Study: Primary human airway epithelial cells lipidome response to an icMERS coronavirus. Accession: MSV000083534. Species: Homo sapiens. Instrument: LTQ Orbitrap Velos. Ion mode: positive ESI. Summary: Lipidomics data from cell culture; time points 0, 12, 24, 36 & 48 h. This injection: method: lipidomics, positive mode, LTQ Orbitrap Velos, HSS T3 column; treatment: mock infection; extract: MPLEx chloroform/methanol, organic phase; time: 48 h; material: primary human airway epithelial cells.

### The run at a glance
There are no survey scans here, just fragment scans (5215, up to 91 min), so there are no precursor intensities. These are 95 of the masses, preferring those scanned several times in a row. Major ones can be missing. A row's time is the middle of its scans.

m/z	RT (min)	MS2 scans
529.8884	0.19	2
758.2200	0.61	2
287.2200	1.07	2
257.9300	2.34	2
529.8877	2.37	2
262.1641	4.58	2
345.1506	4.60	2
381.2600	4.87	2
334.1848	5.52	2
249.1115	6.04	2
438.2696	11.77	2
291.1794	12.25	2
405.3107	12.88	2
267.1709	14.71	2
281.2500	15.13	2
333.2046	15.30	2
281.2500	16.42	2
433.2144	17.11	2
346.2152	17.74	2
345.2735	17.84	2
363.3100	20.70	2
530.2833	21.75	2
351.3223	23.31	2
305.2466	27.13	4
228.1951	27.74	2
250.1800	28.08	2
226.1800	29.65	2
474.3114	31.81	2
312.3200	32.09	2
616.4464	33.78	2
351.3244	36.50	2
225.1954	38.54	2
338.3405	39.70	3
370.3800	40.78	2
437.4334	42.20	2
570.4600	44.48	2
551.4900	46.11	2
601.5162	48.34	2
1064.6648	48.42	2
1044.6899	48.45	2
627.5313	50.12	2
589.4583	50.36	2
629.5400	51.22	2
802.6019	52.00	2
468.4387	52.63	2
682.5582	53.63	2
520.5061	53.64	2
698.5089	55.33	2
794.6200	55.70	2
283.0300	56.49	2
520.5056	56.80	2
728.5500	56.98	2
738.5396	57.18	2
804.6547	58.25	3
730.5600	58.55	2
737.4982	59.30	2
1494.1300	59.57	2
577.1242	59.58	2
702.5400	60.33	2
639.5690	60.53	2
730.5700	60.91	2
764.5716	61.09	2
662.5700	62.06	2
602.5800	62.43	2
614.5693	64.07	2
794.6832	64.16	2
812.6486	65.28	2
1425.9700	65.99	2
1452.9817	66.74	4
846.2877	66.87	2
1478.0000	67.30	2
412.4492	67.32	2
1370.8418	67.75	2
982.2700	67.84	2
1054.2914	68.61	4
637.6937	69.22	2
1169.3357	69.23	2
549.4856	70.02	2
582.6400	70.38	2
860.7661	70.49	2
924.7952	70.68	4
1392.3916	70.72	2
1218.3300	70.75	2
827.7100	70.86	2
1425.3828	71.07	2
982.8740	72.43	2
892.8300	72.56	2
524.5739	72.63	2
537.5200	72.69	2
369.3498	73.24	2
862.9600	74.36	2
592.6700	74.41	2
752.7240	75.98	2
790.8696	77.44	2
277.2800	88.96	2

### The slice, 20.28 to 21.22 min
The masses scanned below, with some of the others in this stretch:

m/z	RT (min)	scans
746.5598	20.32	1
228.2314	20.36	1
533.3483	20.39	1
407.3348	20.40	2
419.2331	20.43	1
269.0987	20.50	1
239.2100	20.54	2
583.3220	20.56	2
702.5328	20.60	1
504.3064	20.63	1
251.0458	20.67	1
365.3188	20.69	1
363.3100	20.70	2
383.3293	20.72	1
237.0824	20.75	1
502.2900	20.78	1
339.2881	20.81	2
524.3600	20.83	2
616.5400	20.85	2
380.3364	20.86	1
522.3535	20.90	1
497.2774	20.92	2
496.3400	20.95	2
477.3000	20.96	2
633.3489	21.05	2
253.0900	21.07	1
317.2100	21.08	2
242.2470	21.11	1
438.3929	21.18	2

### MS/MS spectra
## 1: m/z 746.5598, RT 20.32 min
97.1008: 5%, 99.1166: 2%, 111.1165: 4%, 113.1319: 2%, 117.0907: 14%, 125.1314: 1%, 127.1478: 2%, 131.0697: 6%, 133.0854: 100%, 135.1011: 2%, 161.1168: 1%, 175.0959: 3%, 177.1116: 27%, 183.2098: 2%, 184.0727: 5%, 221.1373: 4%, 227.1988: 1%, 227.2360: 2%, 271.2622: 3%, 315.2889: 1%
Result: [M+NH4]+ of C37H76O13; a weak lead is CCCCCCCCCCCCCOCCOCCOCCOCCOCCOCCOCCOCCOCCOCCOCCOCCO or something close to it. Class: Organooxygen compounds.
Ranked candidates for C37H76O13 [M+NH4]+:
CCCCCCCCCCCCCOCCOCCOCCOCCOCCOCCOCCOCCOCCOCCOCCOCCO, p=35%
CC(C)CCCCCCCCCCOCCOCCOCCOCCOCCOCCOCCOCCOCCOCCOCCOCCO, p=6%
not listed, p=59%
Peak assignments:
97.1008 C7H13+
117.0907 C6H13O2+
131.0697 C6H11O3+
133.0854 C6H13O3+
177.1116 C8H17O4+

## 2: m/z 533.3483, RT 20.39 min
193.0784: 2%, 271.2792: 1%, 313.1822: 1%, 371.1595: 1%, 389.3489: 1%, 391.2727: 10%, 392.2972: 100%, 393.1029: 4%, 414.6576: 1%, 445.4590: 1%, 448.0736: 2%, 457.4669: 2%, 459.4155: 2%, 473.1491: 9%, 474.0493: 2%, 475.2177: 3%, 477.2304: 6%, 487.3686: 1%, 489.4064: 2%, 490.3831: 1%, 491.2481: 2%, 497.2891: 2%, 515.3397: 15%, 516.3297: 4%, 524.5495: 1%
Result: Ion formula probably C29H49N4O3S+.
Peak assignments:
392.2972 C24H42NOS+
515.3397 C29H47N4O2S+ (loss of H2O)

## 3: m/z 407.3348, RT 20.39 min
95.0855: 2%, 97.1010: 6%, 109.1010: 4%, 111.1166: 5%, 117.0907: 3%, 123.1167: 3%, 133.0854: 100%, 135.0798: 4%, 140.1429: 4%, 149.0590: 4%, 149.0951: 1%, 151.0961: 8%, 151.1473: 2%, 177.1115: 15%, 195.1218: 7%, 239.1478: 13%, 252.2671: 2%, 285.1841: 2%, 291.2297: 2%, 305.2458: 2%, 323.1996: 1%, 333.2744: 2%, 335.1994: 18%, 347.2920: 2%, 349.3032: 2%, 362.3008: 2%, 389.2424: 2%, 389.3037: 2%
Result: Likely formula C22H46O6 ([M+H]+, ion C22H47O6+). Class: Organooxygen compounds.
Peak assignments:
97.1010 C7H13+
111.1166 C8H15+
151.0961 C6H15O4+
195.1218 C8H19O5+
239.1478 C10H23O6+

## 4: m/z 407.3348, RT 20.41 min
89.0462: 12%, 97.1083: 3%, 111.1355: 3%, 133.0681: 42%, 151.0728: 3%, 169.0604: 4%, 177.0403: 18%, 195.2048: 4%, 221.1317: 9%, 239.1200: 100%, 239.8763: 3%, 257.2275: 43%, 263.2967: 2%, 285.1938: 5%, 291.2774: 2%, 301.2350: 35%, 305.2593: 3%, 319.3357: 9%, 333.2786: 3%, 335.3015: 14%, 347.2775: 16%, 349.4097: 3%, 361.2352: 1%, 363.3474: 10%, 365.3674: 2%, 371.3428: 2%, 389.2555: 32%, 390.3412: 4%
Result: Composition C22H47O6+; not identified further. A better scan would help confirm this. Some main peaks are unassigned, so the spectrum may be mixed.

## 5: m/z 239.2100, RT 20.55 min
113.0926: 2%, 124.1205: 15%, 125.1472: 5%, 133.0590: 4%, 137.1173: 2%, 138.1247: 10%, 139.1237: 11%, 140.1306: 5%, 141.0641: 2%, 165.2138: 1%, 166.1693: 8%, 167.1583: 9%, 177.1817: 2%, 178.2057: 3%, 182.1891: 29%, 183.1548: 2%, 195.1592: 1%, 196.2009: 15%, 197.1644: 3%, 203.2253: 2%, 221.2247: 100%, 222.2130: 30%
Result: Composition C14H27N2O+; not identified further. A better scan would help confirm this. Some main peaks are unassigned, so the spectrum may be mixed.

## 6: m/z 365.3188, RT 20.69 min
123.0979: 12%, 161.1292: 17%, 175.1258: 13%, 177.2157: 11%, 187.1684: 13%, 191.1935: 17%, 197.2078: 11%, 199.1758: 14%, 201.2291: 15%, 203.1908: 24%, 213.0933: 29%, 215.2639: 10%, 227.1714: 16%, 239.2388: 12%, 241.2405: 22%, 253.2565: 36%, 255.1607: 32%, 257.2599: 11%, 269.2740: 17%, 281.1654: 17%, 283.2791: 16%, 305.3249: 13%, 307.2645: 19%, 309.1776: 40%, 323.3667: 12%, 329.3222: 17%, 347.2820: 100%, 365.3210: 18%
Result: Ion formula probably C27H41+. A better scan would help confirm this. Some main peaks are unassigned, so the spectrum may be mixed.

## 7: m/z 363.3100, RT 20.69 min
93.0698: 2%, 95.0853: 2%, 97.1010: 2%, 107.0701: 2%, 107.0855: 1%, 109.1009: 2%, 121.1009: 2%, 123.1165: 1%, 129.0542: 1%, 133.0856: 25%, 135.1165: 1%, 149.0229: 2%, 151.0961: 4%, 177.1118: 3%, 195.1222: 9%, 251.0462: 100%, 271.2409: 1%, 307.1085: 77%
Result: Ion formula probably C20H43O5+. Some main peaks are unassigned, so the spectrum may be mixed.

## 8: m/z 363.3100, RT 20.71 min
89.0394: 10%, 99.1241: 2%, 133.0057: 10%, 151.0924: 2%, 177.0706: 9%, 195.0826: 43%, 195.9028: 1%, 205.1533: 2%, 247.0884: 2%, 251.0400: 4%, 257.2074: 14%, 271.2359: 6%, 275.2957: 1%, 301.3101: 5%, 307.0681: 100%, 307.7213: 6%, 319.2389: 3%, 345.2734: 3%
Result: Ion formula probably C20H43O5+. A better scan would help confirm this. Some main peaks are unassigned, so the spectrum may be mixed.

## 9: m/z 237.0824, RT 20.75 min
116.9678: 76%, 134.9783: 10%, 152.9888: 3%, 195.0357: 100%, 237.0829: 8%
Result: Likely inorganic or metal-containing ion.

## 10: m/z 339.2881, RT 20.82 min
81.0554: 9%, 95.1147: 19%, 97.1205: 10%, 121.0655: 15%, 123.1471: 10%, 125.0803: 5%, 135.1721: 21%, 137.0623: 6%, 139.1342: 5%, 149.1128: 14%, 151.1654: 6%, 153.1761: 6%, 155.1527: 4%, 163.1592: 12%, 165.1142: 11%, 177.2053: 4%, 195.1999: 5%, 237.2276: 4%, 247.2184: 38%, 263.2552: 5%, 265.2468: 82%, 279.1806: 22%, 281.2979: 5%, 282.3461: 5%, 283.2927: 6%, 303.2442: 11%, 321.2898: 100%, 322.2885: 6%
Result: Composition C21H39O3+; not identified further. A better scan would help confirm this. Some main peaks are unassigned, so the spectrum may be mixed.

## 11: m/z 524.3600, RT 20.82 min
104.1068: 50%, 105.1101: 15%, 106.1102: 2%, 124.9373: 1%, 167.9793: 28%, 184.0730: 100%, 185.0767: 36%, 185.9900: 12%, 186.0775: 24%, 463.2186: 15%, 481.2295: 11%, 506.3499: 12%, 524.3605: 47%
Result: Composition C26H53NO7P+; not identified further. The selected precursor is its M+2 isotope peak.

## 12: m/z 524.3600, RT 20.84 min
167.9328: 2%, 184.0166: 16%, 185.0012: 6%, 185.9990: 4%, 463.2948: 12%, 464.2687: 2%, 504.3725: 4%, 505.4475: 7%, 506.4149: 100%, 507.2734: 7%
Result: Ion formula probably C26H53NO7P+. The selected precursor is its M+2 isotope peak.

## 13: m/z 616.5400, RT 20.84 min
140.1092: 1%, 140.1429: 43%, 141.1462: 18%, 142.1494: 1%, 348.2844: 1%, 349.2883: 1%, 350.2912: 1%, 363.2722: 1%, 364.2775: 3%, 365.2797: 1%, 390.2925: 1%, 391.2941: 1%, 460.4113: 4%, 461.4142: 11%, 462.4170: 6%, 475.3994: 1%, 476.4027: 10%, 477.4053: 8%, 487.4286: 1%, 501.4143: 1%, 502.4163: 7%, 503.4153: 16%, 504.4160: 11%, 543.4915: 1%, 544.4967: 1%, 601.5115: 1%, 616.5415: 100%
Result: Likely inorganic or metal-containing ion. A better scan would help confirm this.

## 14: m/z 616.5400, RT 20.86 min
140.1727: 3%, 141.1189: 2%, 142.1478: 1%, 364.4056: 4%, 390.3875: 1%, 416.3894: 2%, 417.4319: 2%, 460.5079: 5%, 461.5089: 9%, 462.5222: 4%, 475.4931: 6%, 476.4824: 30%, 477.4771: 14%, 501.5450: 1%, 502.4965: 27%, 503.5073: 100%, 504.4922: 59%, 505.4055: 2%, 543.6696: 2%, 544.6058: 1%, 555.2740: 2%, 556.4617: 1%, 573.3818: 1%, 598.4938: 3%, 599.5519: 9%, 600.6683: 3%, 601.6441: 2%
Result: Likely inorganic or metal-containing ion. A better scan would help confirm this.

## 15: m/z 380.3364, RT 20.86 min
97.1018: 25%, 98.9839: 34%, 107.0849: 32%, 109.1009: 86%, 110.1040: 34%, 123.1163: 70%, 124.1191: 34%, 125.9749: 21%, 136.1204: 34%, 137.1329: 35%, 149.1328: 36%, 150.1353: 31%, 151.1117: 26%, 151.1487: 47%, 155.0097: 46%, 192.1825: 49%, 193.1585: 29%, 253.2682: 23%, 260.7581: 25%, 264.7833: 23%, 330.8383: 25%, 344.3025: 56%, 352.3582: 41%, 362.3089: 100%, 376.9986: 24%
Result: By mass alone: 151.1117 C10H15O+, 149.1328 C11H17+, 137.1329 C10H17+, 123.1163 C9H15+, 109.1009 C8H13+, 107.0849 C8H11+. No formula scored well. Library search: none.

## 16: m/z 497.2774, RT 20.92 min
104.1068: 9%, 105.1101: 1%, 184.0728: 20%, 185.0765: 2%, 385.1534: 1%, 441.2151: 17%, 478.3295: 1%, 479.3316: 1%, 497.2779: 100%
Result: Neutral losses: C4H8 to 441.2151. By mass alone: 104.1068 C5H14NO+. No formula scored well. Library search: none.

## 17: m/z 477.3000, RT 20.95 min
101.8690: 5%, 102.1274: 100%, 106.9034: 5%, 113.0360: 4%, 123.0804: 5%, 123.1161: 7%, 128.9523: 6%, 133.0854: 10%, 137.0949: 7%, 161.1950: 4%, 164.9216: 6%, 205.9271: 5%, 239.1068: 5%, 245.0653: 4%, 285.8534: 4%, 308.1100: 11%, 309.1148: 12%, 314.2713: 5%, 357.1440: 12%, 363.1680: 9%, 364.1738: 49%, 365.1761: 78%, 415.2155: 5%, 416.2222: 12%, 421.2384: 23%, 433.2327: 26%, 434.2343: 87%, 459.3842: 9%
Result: Neutral losses: C4H8 to 421.2384. By mass alone: 123.1161 C9H15+, 123.0804 C8H11O+, 102.1274 C6H16N+. No formula scored well. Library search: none.

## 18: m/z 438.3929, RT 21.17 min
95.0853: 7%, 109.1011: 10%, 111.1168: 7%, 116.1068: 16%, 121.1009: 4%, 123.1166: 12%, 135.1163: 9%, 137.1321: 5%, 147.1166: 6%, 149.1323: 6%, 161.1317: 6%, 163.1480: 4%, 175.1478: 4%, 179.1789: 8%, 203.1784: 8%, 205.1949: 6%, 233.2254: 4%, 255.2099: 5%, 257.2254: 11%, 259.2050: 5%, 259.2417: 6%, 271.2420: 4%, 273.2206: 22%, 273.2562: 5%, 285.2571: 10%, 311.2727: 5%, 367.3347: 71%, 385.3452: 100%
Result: Likely formula C27H48O3 ([M+NH4]+, ion C27H52NO3+). Class: Steroids and steroid derivatives.
Ranked candidates for C27H48O3 [M+NH4]+:
Cholestane-3,5,6-triol, CC(C)CCCC(C)C1CCC2C3CC(O)C4(O)CC(O)CCC4(C)C3CCC12C, p=7%
5beta-Cholestane-3beta,7alpha,25-triol, CC(CCCC(C)(C)O)C1CCC2C3C(O)CC4CC(O)CCC4(C)C3CCC12C, p=4%
5beta-cholestane-3alpha,7alpha,12alpha-triol, CC(C)CCCC(C)C1CCC2C3C(O)CC4CC(O)CCC4(C)C3CC(O)C12C, p=4%
not listed, p=85%
Peak assignments:
95.0853 C7H11+
109.1011 C8H13+
111.1168 C8H15+
121.1009 C9H13+
123.1166 C9H15+
135.1163 C10H15+
137.1321 C10H17+
147.1166 C11H15+
149.1323 C11H17+
161.1317 C12H17+
179.1789 C13H23+
203.1784 C15H23+
205.1949 C15H25+
233.2254 C17H29+
367.3347 C27H43+
385.3452 C27H45O+ (loss of 2 H2O + NH3)

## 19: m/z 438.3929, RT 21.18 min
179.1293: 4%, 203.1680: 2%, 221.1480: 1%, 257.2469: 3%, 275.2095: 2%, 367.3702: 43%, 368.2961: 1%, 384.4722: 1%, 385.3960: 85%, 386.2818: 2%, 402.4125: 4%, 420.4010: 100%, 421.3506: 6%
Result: Composition C27H52NO3+; not identified further. A better scan would help confirm this. Some main peaks are unassigned, so the spectrum may be mixed.

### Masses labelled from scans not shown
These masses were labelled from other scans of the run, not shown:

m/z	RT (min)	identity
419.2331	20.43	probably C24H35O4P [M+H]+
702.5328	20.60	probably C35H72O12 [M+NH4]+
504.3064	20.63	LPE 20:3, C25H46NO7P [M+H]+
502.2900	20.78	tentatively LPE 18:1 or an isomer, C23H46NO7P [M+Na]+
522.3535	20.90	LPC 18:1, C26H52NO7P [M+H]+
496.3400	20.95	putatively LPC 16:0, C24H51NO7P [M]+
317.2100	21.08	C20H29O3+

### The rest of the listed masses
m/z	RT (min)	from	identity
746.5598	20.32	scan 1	tentatively CCCCCCCCCCCCCOCCOCCOCCOCCOCCOCCOCCOCCOCCOCCOCCOCCO or an isomer, C37H76O13 [M+NH4]+, usually a lab contaminant
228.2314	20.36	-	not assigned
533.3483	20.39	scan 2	tentatively C29H49N4O3S+
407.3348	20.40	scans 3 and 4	probably C22H46O6 [M+H]+
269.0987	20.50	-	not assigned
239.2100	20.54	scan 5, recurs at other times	probably C14H27N2O+ (the spectrum may be mixed) (perhaps background, or a peak's tail)
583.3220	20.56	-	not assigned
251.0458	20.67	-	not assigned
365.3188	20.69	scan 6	tentatively C27H41+ (the spectrum may be mixed)
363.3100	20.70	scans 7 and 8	tentatively C20H43O5+ (the spectrum may be mixed)
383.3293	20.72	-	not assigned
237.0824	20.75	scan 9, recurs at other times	probably an inorganic or metal-containing ion (perhaps background, or a peak's tail)
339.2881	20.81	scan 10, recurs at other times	probably C21H39O3+ (the spectrum may be mixed) (perhaps background, or a peak's tail)
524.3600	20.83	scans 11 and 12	perhaps an isotope peak of C26H53NO7P+
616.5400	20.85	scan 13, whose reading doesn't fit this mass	not assigned
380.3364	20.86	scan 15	not assigned
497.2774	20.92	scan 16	not assigned
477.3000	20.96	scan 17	not assigned
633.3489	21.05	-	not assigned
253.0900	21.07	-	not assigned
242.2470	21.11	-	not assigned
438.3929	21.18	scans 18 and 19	probably C27H48O3 [M+NH4]+